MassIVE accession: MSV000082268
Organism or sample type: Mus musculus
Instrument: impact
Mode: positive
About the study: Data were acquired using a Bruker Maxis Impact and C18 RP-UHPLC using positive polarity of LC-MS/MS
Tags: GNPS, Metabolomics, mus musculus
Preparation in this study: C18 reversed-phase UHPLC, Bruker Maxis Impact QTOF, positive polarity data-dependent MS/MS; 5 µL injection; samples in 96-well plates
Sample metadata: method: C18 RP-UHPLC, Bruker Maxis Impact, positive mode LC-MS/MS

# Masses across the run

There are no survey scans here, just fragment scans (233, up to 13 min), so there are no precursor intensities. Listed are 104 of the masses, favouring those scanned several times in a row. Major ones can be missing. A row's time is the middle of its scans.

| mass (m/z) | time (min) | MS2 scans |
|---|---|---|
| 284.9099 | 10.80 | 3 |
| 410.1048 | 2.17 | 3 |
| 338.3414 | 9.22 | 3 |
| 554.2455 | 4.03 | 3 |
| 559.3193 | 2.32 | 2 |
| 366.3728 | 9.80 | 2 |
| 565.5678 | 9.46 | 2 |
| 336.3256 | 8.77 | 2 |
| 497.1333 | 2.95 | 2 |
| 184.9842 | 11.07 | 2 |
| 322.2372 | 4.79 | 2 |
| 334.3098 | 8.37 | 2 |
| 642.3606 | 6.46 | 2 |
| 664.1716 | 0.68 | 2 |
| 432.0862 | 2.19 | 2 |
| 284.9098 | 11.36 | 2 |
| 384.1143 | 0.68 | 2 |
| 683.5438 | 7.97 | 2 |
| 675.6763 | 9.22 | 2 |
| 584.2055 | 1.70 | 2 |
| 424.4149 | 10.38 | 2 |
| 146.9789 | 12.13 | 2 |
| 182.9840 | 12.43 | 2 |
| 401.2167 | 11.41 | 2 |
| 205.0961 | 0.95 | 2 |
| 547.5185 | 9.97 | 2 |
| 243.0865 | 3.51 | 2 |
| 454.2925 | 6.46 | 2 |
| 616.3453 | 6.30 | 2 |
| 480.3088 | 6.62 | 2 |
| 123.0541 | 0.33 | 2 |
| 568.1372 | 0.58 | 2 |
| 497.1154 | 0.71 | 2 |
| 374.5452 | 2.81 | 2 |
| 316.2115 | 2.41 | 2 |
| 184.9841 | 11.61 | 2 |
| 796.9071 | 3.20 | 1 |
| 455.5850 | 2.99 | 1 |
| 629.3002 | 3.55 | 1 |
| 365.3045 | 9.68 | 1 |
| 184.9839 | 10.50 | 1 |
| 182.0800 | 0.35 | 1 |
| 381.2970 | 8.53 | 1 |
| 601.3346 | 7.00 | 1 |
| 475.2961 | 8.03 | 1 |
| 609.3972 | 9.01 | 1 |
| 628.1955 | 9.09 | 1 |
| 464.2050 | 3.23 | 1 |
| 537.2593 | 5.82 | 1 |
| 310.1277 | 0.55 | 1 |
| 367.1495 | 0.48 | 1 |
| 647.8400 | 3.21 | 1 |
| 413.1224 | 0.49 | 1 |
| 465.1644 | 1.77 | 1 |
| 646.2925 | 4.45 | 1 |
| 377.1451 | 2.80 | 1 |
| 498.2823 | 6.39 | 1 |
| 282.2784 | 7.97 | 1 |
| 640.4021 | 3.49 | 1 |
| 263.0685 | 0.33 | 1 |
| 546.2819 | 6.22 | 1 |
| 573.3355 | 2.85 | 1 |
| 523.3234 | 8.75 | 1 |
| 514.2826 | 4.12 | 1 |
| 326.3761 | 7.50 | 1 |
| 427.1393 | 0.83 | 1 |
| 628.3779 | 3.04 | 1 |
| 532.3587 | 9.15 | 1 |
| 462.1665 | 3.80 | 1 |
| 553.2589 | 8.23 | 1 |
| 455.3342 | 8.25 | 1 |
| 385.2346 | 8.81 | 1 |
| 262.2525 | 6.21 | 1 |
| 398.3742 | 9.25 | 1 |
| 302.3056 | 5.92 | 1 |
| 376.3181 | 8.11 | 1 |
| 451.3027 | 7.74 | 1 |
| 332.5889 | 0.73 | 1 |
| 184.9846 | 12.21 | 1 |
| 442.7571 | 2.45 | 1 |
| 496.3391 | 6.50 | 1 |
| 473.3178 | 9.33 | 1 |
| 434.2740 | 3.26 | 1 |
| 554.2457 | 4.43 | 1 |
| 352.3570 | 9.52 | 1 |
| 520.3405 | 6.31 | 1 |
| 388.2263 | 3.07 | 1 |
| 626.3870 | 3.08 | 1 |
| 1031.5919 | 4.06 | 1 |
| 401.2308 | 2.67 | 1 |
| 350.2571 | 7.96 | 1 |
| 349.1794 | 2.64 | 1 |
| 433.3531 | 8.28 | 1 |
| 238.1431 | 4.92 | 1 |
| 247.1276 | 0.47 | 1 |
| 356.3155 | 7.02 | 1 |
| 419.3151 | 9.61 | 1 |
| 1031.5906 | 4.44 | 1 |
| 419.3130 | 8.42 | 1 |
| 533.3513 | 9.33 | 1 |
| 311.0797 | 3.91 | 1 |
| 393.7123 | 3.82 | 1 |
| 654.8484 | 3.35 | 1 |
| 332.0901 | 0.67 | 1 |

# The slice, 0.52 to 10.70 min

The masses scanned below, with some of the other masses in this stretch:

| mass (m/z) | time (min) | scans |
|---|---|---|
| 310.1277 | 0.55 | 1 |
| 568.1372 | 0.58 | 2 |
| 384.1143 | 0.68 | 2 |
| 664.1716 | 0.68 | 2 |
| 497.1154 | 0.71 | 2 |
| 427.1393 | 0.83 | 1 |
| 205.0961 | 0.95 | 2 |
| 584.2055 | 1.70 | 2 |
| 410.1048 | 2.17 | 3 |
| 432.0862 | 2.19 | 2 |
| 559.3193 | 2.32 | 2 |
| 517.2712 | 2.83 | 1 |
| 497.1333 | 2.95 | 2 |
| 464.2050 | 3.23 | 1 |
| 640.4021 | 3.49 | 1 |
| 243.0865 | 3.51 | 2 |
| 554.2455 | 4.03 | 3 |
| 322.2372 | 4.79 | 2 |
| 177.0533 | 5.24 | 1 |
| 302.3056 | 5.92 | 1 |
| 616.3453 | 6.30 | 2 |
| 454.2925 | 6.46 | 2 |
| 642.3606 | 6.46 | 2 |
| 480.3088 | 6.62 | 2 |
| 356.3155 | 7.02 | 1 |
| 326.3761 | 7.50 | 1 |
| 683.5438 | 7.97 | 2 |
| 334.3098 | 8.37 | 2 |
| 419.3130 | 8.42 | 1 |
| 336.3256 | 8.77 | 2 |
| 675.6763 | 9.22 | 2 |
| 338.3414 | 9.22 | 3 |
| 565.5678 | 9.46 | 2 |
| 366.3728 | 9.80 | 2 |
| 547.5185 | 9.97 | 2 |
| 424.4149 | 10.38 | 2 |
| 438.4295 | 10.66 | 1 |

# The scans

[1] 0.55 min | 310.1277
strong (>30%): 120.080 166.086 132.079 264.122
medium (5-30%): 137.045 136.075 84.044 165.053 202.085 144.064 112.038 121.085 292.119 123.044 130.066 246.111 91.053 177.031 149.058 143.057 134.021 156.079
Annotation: Ion formula C15H20NO6+; adduct and structure open. Confidence 0.99.
Peaks:
  84.044 C4H6NO+
  91.053 C7H7+
  112.038 C5H6NO2+
  120.080 C8H10N+
  123.044 C7H7O2+
  132.079 C9H10N+
  136.075 C8H10NO+
  137.045 C7H7NO2+•
  144.064 C6H10NO3+
  149.058 C9H9O2+
  156.079 C11H10N+
  165.053 C9H9O3+
  166.086 C9H12NO2+
  202.085 C12H12NO2+
  246.111 C14H16NO3+ (loss of CH2O2 + H2O)
  264.122 C14H18NO4+ (loss of CH2O2)

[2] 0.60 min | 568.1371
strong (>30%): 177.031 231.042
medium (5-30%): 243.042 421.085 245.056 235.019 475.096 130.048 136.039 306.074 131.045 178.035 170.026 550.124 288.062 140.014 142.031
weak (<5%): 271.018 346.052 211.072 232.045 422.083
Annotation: Ion C25H20F2N7O7+; neutral C25H19F2N7O7, RDBE 19; structure open.
Peaks:
  130.048 C5H8NO3+
  131.045 C4H7N2O3+
  142.031 C3H6F2NO3+
  550.124 C25H18F2N7O6+ (loss of H2O)

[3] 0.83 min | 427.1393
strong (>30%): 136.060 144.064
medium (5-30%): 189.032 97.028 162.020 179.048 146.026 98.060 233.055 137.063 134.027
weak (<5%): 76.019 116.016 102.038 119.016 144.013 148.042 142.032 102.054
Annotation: Likely formula C16H22N6O6S ([M+H]+, ion C16H23N6O6S+). Confidence 0.93. Likely class: 5'-deoxyribonucleosides.
Peaks:
  97.028 C5H5O2+
  98.060 C5H8NO+
  102.038 C4H8NS+
  116.016 C4H6NOS+
  119.016 C4H7O2S+
  134.027 C4H8NO2S+
  144.064 C6H10NO3+
  146.026 C5H8NO2S+
  148.042 C5H10NO2S+
Possible structures for C16H22N6O6S [M+H]+ (probability):
  CC(=O)NC(CCSCC1OC(n2cnc3c(N)ncnc32)C(O)C1O)C(=O)O (in silico): 0.21
  other: 0.79

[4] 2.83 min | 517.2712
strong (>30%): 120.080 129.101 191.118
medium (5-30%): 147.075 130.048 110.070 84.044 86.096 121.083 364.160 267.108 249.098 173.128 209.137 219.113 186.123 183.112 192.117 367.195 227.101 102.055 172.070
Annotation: Fragments with one fitting formula: 172.070 C6H10N3O3+, 147.075 C5H11N2O3+, 130.048 C5H8NO3+, 120.080 C8H10N+, 102.055 C4H8NO2+, 86.096 C5H12N+, 84.044 C4H6NO+.

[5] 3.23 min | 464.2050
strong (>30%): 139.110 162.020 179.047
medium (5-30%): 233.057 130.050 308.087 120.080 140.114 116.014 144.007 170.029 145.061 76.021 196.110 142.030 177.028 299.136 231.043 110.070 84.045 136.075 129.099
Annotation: 4-hydroxynonenal glutathione, CCCCCC(O)C(CC=O)SCC(NC(=O)CCC(N)C(=O)O)C(=O)NCC(=O)O or a close isomer (C19H33N3O8S, [M+H]+). Confidence 0.90. Likely class: Carboxylic acids and derivatives.
Peaks:
  76.021 C2H6NS+
  84.045 C4H6NO+
  110.070 C5H8N3+
  120.080 C8H10N+
  136.075 C8H10NO+
  145.061 C5H9N2O3+
  162.020 C5H8NO3S+
  170.029 C3H8NO7+
  177.028 C8H5N2O3+
  299.136 C17H19N2O3+
  308.087 C10H18N3O6S+

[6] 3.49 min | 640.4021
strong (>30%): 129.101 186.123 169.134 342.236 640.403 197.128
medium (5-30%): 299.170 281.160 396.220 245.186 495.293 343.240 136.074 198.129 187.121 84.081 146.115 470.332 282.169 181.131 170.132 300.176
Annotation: Likely formula C30H53N7O8 ([M+H]+, ion C30H54N7O8+). Confidence 0.91. Likely class: Polypeptides.
Peaks:
  84.081 C5H10N+
  129.101 C6H13N2O+
  136.074 C8H10NO+
  169.134 C9H17N2O+
  186.123 C8H16N3O2+
  187.121 C12H15N2+
  197.128 C10H17N2O2+
  245.186 C12H25N2O3+
  281.160 C13H21N4O3+
  640.403 precursor

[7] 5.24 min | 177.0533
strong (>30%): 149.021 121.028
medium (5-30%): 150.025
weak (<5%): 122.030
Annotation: [M+H-H2O]+ of C10H10O4; best candidate, uncertain: Monoethyl phthalate, CCOC(=O)c1ccccc1C(=O)O. Confidence 0.60. Likely class: Benzene and substituted derivatives.
Peaks:
  121.028 C7H5O2+ (loss of C3H4O)
  149.021 C8H5O3+ (loss of C2H4)
Possible structures for C10H10O4 [M+H-H2O]+ (probability):
  Monoethyl phthalate, CCOC(=O)c1ccccc1C(=O)O: 0.60
  other: 0.40

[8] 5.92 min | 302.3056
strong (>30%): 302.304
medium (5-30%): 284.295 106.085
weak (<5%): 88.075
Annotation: Ion formula C18H40NO2+; adduct and structure open. Confidence 1.00.
Peaks:
  284.295 C18H38NO+ (loss of H2O)
  302.304 precursor

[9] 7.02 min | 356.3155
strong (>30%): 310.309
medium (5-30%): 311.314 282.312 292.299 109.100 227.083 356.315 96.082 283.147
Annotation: Likely formula C21H41NO3 ([M+H]+, ion C21H42NO3+). Confidence 0.98.
Peaks:
  109.100 C8H13+
  282.312 C19H40N+ (loss of C2H2O3)
  292.299 C20H38N+ (loss of CH2O2 + H2O)
  310.309 C20H40NO+ (loss of CH2O2)
  356.315 precursor

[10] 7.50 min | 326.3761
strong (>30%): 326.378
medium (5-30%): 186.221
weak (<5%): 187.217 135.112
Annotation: Tentatively Didecyl-dimethylammonium, CCCCCCCCCC[N+](C)(C)CCCCCCCCCC or a related isomer (C22H48N, [M]+). Confidence 0.68. Likely class: Organonitrogen compounds.
Peaks:
  186.221 C12H28N+
  326.378 precursor

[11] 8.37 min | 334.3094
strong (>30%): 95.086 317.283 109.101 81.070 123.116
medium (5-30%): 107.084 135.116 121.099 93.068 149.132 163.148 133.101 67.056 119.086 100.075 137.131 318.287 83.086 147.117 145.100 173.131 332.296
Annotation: Ion formula C22H40NO+; adduct and structure open. Confidence 1.00.
Peaks:
  81.070 C6H9+
  83.086 C6H11+
  93.068 C7H9+
  95.086 C7H11+
  100.075 C5H10NO+
  107.084 C8H11+
  109.101 C8H13+
  121.099 C9H13+
  123.116 C9H15+
  133.101 C10H13+
  135.116 C10H15+
  137.131 C10H17+
  145.100 C11H13+
  147.117 C11H15+
  149.132 C11H17+
  163.148 C12H19+
  173.131 C13H17+
  317.283 C22H37O+ (loss of NH3)

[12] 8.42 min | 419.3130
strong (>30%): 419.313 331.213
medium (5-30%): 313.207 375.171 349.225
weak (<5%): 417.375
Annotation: Tentative composition C22H39N6O2+.

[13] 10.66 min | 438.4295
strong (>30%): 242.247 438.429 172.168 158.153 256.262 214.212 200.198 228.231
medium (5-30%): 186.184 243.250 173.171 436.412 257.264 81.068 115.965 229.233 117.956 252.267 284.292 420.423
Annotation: Tentative composition C28H56NO2+. Confidence 0.70.
Peaks:
  158.153 C9H20NO+
  172.168 C10H22NO+
  186.184 C11H24NO+
  228.231 C14H30NO+
  242.247 C15H32NO+
  252.267 C17H34N+
  256.262 C16H34NO+
  284.292 C18H38NO+
  438.429 precursor

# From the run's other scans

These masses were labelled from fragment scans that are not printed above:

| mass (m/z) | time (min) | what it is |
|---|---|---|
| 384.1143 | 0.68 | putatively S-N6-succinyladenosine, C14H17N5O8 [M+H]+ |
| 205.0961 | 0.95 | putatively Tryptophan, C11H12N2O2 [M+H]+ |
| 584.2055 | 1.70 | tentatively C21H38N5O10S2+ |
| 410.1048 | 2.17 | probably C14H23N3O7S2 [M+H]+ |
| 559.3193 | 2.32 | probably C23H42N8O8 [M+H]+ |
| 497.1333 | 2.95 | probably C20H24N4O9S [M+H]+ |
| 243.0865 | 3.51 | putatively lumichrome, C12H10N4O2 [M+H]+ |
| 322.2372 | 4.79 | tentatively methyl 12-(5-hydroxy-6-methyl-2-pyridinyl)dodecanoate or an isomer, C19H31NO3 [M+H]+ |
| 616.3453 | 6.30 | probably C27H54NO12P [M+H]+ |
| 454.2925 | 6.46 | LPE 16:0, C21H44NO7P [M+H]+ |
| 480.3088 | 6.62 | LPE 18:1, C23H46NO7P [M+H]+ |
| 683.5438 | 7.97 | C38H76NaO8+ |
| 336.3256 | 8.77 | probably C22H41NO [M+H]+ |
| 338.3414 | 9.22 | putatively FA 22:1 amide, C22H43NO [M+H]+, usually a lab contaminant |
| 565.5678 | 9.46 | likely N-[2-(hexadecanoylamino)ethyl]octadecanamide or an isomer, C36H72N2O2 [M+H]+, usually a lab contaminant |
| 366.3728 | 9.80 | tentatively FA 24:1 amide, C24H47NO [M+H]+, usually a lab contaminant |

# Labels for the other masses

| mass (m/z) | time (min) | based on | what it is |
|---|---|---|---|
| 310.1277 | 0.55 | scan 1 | C15H20NO6+ |
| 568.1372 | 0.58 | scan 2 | C25H20F2N7O7+ |
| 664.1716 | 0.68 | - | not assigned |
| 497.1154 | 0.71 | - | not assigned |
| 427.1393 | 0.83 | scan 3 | probably C16H22N6O6S [M+H]+ |
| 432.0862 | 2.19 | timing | probably [M+Na]+ of the molecule that gives 410.1048 (C14H23N3O7S2) |
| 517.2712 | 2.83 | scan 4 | not assigned |
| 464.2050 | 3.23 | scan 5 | 4-hydroxynonenal glutathione or an isomer, C19H33N3O8S [M+H]+ |
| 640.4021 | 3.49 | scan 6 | probably C30H53N7O8 [M+H]+ |
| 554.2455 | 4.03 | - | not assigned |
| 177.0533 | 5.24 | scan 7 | tentatively Monoethyl phthalate, C10H10O4 [M+H-H2O]+, usually a lab contaminant |
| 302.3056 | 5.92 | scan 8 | C18H40NO2+ |
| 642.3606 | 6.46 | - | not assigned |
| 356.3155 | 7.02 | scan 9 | probably C21H41NO3 [M+H]+ |
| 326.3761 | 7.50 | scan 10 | tentatively Didecyl-dimethylammonium or an isomer, C22H48N [M]+, usually a lab contaminant |
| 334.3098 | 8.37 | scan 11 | C22H40NO+ |
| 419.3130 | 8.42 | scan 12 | tentatively C22H39N6O2+ |
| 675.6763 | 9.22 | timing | probably [2M+H]+ of the molecule that gives 338.3414 (putatively FA 22:1 amide), usually a lab contaminant |
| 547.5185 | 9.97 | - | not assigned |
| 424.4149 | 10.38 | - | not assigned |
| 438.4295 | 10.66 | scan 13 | tentatively C28H56NO2+ |

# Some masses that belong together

- At 2.17 min, 2 masses probably come from one molecule, C14H23N3O7S2: 410.1048 [M+H]+ and 432.0862 [M+Na]+.
- At 9.22 min, 2 masses probably come from one molecule, putatively FA 22:1 amide (C22H43NO), usually a lab contaminant: 338.3414 [M+H]+ and 675.6763 [2M+H]+.